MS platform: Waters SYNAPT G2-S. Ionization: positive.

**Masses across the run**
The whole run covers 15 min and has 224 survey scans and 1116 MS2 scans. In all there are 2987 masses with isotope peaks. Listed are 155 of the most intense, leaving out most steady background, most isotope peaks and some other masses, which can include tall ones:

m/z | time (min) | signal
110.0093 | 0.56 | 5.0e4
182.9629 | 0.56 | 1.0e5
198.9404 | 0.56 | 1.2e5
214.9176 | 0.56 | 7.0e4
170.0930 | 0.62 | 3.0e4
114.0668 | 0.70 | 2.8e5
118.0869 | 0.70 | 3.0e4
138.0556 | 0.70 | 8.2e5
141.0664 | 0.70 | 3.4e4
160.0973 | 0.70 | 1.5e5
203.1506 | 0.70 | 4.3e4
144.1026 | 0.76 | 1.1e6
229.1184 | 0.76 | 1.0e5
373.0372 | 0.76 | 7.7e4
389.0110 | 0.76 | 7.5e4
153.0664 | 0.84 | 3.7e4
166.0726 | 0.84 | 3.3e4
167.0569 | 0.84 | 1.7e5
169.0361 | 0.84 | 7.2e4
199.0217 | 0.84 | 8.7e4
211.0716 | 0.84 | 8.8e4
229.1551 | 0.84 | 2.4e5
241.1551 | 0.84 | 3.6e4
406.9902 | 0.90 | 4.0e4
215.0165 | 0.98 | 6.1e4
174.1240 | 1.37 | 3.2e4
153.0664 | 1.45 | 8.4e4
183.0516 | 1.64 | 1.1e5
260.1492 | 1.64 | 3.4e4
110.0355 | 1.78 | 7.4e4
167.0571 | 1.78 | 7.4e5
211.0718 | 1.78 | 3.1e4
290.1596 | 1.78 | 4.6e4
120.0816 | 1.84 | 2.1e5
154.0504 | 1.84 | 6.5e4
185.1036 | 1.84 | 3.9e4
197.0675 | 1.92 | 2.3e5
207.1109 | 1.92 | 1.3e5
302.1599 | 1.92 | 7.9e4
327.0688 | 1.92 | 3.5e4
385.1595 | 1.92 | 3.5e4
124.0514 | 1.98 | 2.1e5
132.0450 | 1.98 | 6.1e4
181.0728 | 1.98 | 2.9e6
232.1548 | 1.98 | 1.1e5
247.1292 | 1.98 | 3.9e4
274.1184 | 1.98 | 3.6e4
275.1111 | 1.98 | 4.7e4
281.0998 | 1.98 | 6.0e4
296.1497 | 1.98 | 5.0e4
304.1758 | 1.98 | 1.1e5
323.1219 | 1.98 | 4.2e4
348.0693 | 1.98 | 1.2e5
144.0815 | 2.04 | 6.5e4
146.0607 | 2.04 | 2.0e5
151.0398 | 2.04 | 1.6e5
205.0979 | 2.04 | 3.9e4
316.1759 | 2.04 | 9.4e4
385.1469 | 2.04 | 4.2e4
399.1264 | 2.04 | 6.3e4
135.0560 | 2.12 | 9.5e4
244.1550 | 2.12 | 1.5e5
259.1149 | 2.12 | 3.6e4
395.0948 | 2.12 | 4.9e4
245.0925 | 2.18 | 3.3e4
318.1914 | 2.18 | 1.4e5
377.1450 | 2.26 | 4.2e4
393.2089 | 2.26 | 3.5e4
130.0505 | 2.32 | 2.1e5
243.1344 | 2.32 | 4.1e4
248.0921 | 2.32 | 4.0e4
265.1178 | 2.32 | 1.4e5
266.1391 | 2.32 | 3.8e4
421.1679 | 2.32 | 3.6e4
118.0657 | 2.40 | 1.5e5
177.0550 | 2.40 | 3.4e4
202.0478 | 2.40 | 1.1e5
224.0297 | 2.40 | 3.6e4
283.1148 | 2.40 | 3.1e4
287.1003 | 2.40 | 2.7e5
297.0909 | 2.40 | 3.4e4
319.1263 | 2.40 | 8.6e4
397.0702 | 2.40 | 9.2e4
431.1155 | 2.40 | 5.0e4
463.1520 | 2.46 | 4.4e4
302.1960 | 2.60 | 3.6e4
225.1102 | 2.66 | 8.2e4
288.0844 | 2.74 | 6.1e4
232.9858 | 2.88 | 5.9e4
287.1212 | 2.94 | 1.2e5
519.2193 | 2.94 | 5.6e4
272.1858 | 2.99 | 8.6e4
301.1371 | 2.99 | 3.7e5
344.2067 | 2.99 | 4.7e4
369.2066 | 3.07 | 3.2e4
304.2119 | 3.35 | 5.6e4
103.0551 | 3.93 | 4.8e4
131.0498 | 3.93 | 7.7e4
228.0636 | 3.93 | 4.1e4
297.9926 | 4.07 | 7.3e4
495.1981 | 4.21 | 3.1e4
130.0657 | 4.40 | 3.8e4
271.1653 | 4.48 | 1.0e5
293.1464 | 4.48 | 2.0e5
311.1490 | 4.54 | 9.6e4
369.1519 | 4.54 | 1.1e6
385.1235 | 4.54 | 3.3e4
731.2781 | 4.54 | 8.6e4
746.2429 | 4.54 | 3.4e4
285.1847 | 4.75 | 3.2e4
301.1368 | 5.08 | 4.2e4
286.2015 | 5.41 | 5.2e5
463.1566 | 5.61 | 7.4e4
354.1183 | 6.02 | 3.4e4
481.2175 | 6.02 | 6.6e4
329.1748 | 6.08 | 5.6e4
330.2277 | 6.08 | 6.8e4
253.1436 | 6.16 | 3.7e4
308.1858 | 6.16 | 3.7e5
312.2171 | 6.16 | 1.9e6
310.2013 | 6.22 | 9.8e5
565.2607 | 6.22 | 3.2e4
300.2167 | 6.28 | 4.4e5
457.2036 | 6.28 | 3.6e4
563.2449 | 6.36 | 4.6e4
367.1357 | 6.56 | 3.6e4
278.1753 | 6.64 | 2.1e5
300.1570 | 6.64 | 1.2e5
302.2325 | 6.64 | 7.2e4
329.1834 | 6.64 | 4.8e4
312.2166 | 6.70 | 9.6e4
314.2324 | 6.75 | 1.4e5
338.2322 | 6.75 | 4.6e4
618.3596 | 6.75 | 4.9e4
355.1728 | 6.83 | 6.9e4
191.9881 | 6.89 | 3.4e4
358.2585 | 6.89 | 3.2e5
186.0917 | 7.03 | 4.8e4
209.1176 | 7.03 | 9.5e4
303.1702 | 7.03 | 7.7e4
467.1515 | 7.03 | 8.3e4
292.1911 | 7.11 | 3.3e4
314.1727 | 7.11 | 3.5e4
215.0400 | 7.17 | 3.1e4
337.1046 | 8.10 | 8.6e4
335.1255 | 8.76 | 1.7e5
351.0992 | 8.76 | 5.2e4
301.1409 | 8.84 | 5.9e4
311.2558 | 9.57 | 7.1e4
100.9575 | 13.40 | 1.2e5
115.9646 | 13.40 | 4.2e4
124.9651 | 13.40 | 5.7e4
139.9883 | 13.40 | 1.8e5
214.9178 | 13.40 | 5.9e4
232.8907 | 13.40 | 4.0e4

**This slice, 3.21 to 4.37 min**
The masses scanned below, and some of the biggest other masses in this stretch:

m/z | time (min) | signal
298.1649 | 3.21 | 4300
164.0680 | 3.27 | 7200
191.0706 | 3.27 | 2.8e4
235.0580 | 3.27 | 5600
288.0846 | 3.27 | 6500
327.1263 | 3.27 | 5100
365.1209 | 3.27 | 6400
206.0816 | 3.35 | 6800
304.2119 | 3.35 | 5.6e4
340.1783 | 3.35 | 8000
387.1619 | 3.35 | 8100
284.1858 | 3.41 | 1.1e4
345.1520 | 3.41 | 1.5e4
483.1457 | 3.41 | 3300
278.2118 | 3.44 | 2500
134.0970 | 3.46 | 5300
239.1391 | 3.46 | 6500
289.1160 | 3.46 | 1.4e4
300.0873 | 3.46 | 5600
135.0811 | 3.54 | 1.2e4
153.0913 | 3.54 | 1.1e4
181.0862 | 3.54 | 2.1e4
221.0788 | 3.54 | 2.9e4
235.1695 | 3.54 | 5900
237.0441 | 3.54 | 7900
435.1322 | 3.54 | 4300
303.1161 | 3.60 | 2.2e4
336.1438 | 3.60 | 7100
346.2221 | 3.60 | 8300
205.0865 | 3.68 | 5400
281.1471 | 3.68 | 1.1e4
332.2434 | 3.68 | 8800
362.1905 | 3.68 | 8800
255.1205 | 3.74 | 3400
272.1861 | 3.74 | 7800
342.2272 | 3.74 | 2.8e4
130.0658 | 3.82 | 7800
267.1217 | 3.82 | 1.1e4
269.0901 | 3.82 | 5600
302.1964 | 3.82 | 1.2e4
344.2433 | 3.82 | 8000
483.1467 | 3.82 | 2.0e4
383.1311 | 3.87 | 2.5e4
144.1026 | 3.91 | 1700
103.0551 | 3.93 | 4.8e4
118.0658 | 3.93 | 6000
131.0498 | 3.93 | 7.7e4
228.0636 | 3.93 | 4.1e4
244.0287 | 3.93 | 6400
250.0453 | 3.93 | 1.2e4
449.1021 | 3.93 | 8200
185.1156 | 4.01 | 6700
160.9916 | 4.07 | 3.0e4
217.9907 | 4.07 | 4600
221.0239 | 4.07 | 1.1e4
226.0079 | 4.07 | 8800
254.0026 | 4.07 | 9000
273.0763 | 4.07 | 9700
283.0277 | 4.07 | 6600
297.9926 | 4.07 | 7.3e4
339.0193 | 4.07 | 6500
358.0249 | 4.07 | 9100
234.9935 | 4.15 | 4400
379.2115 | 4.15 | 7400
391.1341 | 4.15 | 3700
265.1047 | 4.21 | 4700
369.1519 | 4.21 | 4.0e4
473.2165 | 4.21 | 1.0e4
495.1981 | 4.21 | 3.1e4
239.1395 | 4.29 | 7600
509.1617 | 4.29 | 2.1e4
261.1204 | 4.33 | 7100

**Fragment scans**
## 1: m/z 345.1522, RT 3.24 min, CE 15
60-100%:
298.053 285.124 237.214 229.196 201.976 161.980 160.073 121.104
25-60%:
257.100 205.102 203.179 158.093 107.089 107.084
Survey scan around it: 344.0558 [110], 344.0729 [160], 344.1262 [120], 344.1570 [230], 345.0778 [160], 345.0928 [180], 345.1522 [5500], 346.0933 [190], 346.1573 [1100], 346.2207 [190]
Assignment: Ion formula probably C14H26NaO8+. This scan alone may not settle the call. Some main peaks are unassigned, so the spectrum may be mixed.

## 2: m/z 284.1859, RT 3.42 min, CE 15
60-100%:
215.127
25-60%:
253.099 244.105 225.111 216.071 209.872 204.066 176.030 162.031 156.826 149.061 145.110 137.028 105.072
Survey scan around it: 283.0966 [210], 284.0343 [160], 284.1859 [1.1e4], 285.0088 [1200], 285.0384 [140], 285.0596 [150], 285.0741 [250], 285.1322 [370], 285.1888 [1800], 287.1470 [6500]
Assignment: Ion formula probably C15H26NO4+. Some main peaks are unassigned, so the spectrum may be mixed.

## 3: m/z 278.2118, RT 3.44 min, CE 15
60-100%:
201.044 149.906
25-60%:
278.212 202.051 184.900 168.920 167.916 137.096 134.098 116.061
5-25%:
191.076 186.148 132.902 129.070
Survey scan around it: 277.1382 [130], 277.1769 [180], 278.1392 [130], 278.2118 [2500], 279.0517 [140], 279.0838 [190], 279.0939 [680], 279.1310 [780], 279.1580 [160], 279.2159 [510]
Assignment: Ion formula probably C17H28NO2+. Some main peaks are unassigned, so the spectrum may be mixed.

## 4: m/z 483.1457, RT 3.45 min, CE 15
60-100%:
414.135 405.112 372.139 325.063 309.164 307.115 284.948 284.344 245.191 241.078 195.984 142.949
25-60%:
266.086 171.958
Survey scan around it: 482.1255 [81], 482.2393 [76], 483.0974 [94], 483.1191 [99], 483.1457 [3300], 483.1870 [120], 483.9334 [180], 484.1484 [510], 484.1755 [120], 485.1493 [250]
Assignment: Ion formula probably C20H28NaO12+. This scan alone may not settle the call. Some main peaks are unassigned, so the spectrum may be mixed.

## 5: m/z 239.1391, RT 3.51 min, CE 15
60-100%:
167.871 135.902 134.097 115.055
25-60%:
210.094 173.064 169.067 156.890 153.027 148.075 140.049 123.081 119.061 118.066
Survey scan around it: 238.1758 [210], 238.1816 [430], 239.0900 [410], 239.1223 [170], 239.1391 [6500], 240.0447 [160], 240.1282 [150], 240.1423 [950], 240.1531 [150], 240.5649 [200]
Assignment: The ion is C12H19N2O3+. This scan alone may not settle the call. Some main peaks are unassigned, so the spectrum may be mixed.

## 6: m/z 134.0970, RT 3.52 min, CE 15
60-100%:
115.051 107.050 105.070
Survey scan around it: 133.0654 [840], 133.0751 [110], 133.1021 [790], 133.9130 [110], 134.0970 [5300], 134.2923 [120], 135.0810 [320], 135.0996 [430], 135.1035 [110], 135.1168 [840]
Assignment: Appears at about the same time as scan 5, which has this ion among its fragments, so it may be a piece formed before the scan. From this scan alone: The ion is C9H12N+. Some main peaks are unassigned, so the spectrum may be mixed.

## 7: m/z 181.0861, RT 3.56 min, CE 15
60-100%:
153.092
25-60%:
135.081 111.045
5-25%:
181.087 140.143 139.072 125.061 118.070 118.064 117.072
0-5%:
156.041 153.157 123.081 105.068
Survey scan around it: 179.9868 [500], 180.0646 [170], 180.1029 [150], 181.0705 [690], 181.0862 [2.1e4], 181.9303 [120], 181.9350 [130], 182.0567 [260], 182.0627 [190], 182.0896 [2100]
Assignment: Likely formula C10H12O3 ([M+H]+, ion C10H13O3+). Estimated probability 0.87.
Peak formulas, by exact mass: 111.045 C6H7O2+ (loss of C4H6O) | 123.081 C8H11O+ (loss of C2H2O2) | 125.061 C7H9O2+ (loss of C3H4O) | 135.081 C9H11O+ (loss of CH2O2) | 153.092 C9H13O2+ (loss of CO) | 181.087 C10H13O3+ precursor

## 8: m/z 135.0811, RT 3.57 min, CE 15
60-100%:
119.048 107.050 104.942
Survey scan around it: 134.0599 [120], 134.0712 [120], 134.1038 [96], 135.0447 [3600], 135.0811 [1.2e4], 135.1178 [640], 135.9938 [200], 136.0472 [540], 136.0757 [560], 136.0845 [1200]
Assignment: Appears at about the same time as scan 7, whose fragments include this mass, so it may be a piece broken off in the ion source. Going by this scan only: Ion formula probably C9H11O+. Estimated probability 0.82.
Chance of each structure for C9H10O [M+H]+: 8% 6-methyl-6,7-dihydrocyclopenta[c]pyran, CC1C=C2C=COC=C2C1 | 6% 2-prop-1-enylcyclohexa-2,4-dien-1-one, CC=CC1=CC=CCC1=O | 4% 1-ethyl-2-methoxycyclohexa-1,3-dien-5-yne, CCc1c#cccc1OC | 82% not listed
Peak formulas, by exact mass: 107.050 C7H7O+ (loss of C2H4) | 119.048 C8H7O+ (loss of CH4)

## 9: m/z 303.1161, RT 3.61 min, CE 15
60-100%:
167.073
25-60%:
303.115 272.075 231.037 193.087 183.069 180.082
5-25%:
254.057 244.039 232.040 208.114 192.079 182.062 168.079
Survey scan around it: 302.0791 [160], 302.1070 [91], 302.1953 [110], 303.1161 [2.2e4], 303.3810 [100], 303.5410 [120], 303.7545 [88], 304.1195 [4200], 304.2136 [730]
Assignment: Ion formula probably C16H19N2O2S+. Estimated probability 0.60.
Peak formulas, by exact mass: 180.082 C13H10N+ (loss of C3H9NO2S) | 182.062 C9H12NOS+ (loss of C7H7NO) | 192.079 C14H10N+ | 208.114 C15H14N+ (loss of CH5NO2S) | 272.075 C15H14NO2S+ (loss of CH5N) | 303.115 C16H19N2O2S+ precursor

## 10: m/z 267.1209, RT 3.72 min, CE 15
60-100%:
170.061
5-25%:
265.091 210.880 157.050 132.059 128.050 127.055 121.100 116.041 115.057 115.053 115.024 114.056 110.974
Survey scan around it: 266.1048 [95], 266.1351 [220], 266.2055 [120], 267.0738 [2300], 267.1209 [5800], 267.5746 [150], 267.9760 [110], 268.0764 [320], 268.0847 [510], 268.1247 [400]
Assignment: The ion is C14H19O5+. This scan alone may not settle the call. Some main peaks are unassigned, so the spectrum may be mixed.

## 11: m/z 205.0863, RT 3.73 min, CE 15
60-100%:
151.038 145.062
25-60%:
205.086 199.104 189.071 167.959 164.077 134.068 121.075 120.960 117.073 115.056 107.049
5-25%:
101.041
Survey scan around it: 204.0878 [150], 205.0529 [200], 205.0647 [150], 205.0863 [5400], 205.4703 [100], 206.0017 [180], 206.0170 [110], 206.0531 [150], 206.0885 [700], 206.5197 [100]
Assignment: Ion formula probably C12H13O3+. This scan alone may not settle the call. Some main peaks are unassigned, so the spectrum may be mixed.

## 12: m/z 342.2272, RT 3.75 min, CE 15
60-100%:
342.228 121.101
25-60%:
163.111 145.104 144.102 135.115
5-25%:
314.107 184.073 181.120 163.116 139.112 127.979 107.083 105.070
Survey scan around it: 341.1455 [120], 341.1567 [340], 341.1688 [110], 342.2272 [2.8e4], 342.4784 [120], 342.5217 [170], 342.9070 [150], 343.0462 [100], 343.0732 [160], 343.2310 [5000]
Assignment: Ion formula probably C18H32NO5+.

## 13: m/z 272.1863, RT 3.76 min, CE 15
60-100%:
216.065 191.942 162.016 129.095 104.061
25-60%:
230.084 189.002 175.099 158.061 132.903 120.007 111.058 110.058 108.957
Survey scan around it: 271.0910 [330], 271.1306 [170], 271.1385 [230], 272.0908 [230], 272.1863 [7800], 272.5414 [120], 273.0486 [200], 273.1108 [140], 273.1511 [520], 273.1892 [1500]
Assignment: Unassigned.

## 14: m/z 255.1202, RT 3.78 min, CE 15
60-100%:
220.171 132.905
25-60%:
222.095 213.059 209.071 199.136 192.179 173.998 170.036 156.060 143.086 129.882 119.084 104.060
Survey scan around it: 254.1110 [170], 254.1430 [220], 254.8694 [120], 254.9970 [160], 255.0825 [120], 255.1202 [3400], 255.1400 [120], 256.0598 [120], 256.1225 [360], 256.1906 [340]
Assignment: Low-mass fragments fit 143.086 C11H11+.

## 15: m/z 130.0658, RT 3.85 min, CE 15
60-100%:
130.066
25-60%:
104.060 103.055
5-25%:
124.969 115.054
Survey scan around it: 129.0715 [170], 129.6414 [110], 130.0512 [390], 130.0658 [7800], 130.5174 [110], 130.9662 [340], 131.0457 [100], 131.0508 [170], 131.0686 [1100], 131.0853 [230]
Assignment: Ion formula probably C9H8N+.

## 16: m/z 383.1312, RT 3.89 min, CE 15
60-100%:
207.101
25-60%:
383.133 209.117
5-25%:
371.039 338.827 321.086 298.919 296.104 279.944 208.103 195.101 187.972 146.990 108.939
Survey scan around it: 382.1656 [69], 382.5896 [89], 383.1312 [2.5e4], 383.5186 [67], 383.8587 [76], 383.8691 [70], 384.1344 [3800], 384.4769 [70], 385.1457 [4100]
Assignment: Ion formula probably C16H24NaO9+. Estimated probability 0.58.
Peak formulas, by exact mass: 195.101 C11H15O3+ (loss of C5H9NaO6) | 207.101 C12H15O3+ (loss of C4H9NaO6) | 209.117 C12H17O3+ (loss of C4H7NaO6) | 383.133 C16H24NaO9+ precursor

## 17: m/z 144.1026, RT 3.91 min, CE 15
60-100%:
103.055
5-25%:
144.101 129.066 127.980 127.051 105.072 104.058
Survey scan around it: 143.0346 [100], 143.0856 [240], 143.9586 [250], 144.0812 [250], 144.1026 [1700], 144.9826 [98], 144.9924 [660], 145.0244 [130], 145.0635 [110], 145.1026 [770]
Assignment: Ion formula probably C7H14NO2+. This scan alone may not settle the call. Some main peaks are unassigned, so the spectrum may be mixed. The spectrum may be mixed.

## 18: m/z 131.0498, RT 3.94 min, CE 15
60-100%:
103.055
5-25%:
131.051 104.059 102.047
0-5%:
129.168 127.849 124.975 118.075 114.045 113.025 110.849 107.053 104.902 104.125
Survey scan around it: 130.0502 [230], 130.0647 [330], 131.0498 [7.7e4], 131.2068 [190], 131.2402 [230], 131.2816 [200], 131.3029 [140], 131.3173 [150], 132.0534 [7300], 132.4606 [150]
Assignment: The ion is C9H7O+. This scan alone may not settle the call. Estimated probability 0.95.
Peak formulas, by exact mass: 103.055 C8H7+ (loss of CO)

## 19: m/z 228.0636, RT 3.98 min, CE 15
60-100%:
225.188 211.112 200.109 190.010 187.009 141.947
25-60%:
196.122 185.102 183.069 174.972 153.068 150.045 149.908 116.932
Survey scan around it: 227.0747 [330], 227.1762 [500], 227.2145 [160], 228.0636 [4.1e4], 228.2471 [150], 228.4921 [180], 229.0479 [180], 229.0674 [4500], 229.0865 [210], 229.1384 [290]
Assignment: Ion formula probably C8H11N4O2S+. What was isolated is the M+1 isotope of that ion.

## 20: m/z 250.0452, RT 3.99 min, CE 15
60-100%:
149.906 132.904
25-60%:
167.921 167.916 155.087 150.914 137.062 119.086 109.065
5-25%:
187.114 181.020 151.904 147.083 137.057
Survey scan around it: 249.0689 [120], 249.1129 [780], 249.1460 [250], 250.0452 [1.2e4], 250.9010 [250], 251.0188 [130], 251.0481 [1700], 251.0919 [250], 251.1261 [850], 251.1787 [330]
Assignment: Unknown.

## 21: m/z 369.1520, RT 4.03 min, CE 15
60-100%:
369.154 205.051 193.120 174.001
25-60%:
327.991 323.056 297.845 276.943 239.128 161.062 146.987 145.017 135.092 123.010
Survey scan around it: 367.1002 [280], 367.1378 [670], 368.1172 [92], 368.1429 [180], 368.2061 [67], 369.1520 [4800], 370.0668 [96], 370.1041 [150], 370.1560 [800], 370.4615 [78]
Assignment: Ion formula probably C16H26NaO8+. This scan alone may not settle the call. Some main peaks are unassigned, so the spectrum may be mixed.

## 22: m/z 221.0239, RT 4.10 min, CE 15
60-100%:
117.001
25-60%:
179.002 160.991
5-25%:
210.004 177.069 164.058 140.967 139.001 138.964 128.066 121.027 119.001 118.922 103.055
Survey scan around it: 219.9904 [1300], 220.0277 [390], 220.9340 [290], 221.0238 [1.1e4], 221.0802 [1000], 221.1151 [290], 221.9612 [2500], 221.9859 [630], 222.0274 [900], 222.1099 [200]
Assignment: No annotation.

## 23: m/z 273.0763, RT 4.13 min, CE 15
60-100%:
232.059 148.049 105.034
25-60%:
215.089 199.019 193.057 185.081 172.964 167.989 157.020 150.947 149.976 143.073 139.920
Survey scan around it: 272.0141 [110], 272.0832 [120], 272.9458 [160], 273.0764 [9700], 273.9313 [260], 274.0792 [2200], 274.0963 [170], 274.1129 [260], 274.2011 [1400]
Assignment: The ion is C15H13O5+. This scan alone may not settle the call. Some main peaks are unassigned, so the spectrum may be mixed.

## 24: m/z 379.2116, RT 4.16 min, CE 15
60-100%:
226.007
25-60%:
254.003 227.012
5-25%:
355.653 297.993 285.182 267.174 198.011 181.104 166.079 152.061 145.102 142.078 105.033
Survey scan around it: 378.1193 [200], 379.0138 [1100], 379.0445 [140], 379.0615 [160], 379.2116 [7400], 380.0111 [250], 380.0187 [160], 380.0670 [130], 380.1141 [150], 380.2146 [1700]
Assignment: Ion formula probably C21H31O6+. Some main peaks are unassigned, so the spectrum may be mixed.

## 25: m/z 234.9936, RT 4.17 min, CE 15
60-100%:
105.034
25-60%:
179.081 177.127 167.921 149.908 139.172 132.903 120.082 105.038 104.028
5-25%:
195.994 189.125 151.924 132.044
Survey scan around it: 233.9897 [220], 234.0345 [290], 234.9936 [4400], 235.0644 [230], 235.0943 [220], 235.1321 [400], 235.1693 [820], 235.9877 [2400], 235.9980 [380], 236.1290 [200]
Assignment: Unknown.

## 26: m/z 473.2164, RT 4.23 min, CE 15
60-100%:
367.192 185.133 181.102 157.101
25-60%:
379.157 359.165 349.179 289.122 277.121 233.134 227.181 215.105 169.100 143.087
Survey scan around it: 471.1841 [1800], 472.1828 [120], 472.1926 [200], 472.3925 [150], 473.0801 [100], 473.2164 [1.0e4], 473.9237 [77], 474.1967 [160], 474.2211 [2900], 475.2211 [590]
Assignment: Low-mass fragments fit 157.101 C12H13+.

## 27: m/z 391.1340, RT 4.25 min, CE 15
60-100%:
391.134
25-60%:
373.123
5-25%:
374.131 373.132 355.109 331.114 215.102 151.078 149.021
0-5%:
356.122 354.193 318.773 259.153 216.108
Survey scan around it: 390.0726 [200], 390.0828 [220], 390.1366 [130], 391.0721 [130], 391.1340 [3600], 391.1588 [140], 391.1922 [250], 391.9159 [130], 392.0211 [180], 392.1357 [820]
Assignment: Losses from the precursor: H2O to 373.123, C2H4O2 to 331.114, C6H8O6 to 215.102.

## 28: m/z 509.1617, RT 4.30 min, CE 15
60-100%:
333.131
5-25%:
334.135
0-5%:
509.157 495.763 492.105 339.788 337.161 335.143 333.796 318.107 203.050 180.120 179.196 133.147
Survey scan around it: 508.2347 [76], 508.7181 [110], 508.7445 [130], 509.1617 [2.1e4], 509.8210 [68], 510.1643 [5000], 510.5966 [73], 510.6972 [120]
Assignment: Ion formula probably C22H30NaO12+. This scan alone may not settle the call. Estimated probability 0.84.
Peak formulas, by exact mass: 333.131 C16H22NaO6+ (loss of C6H8O6) | 337.161 C16H26NaO6+ (loss of C6H4O6)

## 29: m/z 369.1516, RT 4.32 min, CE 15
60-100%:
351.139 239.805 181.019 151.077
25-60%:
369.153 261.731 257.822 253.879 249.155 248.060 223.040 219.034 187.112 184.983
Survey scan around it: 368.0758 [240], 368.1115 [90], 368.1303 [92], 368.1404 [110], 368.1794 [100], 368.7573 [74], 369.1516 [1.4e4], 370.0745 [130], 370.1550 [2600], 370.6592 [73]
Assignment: Ion formula probably C16H26NaO8+. This scan alone may not settle the call. Some main peaks are unassigned, so the spectrum may be mixed.

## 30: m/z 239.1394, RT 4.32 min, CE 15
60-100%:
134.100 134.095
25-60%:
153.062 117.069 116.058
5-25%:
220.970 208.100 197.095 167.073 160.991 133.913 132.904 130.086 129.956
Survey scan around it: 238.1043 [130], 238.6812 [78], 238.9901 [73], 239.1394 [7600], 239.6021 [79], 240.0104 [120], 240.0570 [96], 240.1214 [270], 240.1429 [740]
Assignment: The ion is C12H19N2O3+. This scan alone may not settle the call. Some main peaks are unassigned, so the spectrum may be mixed.

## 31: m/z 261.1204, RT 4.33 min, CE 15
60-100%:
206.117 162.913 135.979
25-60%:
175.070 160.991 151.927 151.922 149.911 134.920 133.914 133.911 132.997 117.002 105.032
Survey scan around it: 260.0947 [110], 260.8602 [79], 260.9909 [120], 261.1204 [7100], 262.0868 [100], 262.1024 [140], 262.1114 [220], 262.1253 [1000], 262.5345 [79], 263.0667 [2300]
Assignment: The ion is C12H18N2NaO3+. Another ion of the same compound would help confirm this. Some main peaks are unassigned, so the spectrum may be mixed.

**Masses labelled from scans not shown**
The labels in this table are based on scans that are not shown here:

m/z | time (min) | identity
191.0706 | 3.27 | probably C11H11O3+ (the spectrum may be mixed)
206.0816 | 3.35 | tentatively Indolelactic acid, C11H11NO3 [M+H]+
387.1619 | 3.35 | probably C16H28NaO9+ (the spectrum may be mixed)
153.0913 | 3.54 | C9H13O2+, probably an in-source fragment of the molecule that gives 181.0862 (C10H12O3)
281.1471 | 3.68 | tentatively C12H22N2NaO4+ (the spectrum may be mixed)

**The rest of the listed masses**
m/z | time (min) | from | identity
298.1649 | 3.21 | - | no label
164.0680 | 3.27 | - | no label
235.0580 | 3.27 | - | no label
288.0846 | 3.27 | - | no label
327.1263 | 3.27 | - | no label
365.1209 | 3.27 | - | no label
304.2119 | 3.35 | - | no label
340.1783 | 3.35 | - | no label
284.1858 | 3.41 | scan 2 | tentatively C15H26NO4+ (the spectrum may be mixed)
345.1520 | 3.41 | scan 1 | tentatively C14H26NaO8+ (the spectrum may be mixed)
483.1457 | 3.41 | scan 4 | tentatively C20H28NaO12+ (the spectrum may be mixed)
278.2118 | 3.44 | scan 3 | tentatively C17H28NO2+ (the spectrum may be mixed)
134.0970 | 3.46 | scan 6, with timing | C9H12N+, probably an in-source fragment of the molecule that gives 239.1391 (C12H19N2O3+)
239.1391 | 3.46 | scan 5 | probably C12H19N2O3+ (the spectrum may be mixed)
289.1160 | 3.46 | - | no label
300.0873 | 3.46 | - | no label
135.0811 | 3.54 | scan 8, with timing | C9H11O+, probably an in-source fragment of the molecule that gives 181.0862 (C10H12O3)
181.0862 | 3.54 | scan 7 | probably C10H12O3 [M+H]+
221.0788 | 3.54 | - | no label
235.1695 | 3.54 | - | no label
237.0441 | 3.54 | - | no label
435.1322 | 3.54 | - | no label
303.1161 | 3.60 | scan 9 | tentatively C16H19N2O2S+
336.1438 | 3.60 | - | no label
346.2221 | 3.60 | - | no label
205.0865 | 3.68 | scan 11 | tentatively C12H13O3+ (the spectrum may be mixed)
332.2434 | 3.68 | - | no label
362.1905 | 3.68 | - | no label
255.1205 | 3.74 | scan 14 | no label
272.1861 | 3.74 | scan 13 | no label
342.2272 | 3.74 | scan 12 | tentatively C18H32NO5+
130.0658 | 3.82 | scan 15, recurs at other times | tentatively C9H8N+ (perhaps background, or a peak's tail)
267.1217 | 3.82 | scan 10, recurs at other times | probably C14H19O5+ (the spectrum may be mixed) (perhaps background, or a peak's tail)
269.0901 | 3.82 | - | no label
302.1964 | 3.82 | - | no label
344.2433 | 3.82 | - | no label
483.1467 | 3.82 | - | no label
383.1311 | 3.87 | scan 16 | tentatively C16H24NaO9+
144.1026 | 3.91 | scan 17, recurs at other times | tentatively C7H14NO2+ (the spectrum may be mixed) (perhaps background, or a peak's tail)
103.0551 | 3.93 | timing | probably an in-source fragment of the molecule that gives 131.0498 (C9H7O+)
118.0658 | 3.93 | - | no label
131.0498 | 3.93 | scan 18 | probably C9H7O+
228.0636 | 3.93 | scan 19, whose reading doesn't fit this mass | no label
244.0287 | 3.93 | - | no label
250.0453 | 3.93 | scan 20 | no label
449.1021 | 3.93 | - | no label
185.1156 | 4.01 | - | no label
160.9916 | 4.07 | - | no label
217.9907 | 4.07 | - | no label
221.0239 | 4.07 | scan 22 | no label
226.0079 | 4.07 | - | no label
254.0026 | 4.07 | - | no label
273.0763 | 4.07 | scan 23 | probably C15H13O5+ (the spectrum may be mixed)
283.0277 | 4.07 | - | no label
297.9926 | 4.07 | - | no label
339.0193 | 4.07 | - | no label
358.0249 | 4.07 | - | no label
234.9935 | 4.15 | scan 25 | no label
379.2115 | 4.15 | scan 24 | tentatively C21H31O6+ (the spectrum may be mixed)
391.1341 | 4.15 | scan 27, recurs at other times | no label (perhaps background, or a peak's tail)
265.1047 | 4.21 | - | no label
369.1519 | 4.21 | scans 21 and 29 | tentatively C16H26NaO8+ (the spectrum may be mixed)
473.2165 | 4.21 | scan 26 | no label
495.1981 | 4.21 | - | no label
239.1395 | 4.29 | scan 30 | probably C12H19N2O3+ (the spectrum may be mixed)
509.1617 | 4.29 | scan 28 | tentatively C22H30NaO12+
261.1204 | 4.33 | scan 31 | probably C12H18N2NaO3+ (the spectrum may be mixed)

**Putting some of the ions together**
- At 3.54 min, 3 masses probably come from one molecule, C10H12O3: 181.0862 [M+H]+, 135.0811 fragment and 153.0913 fragment.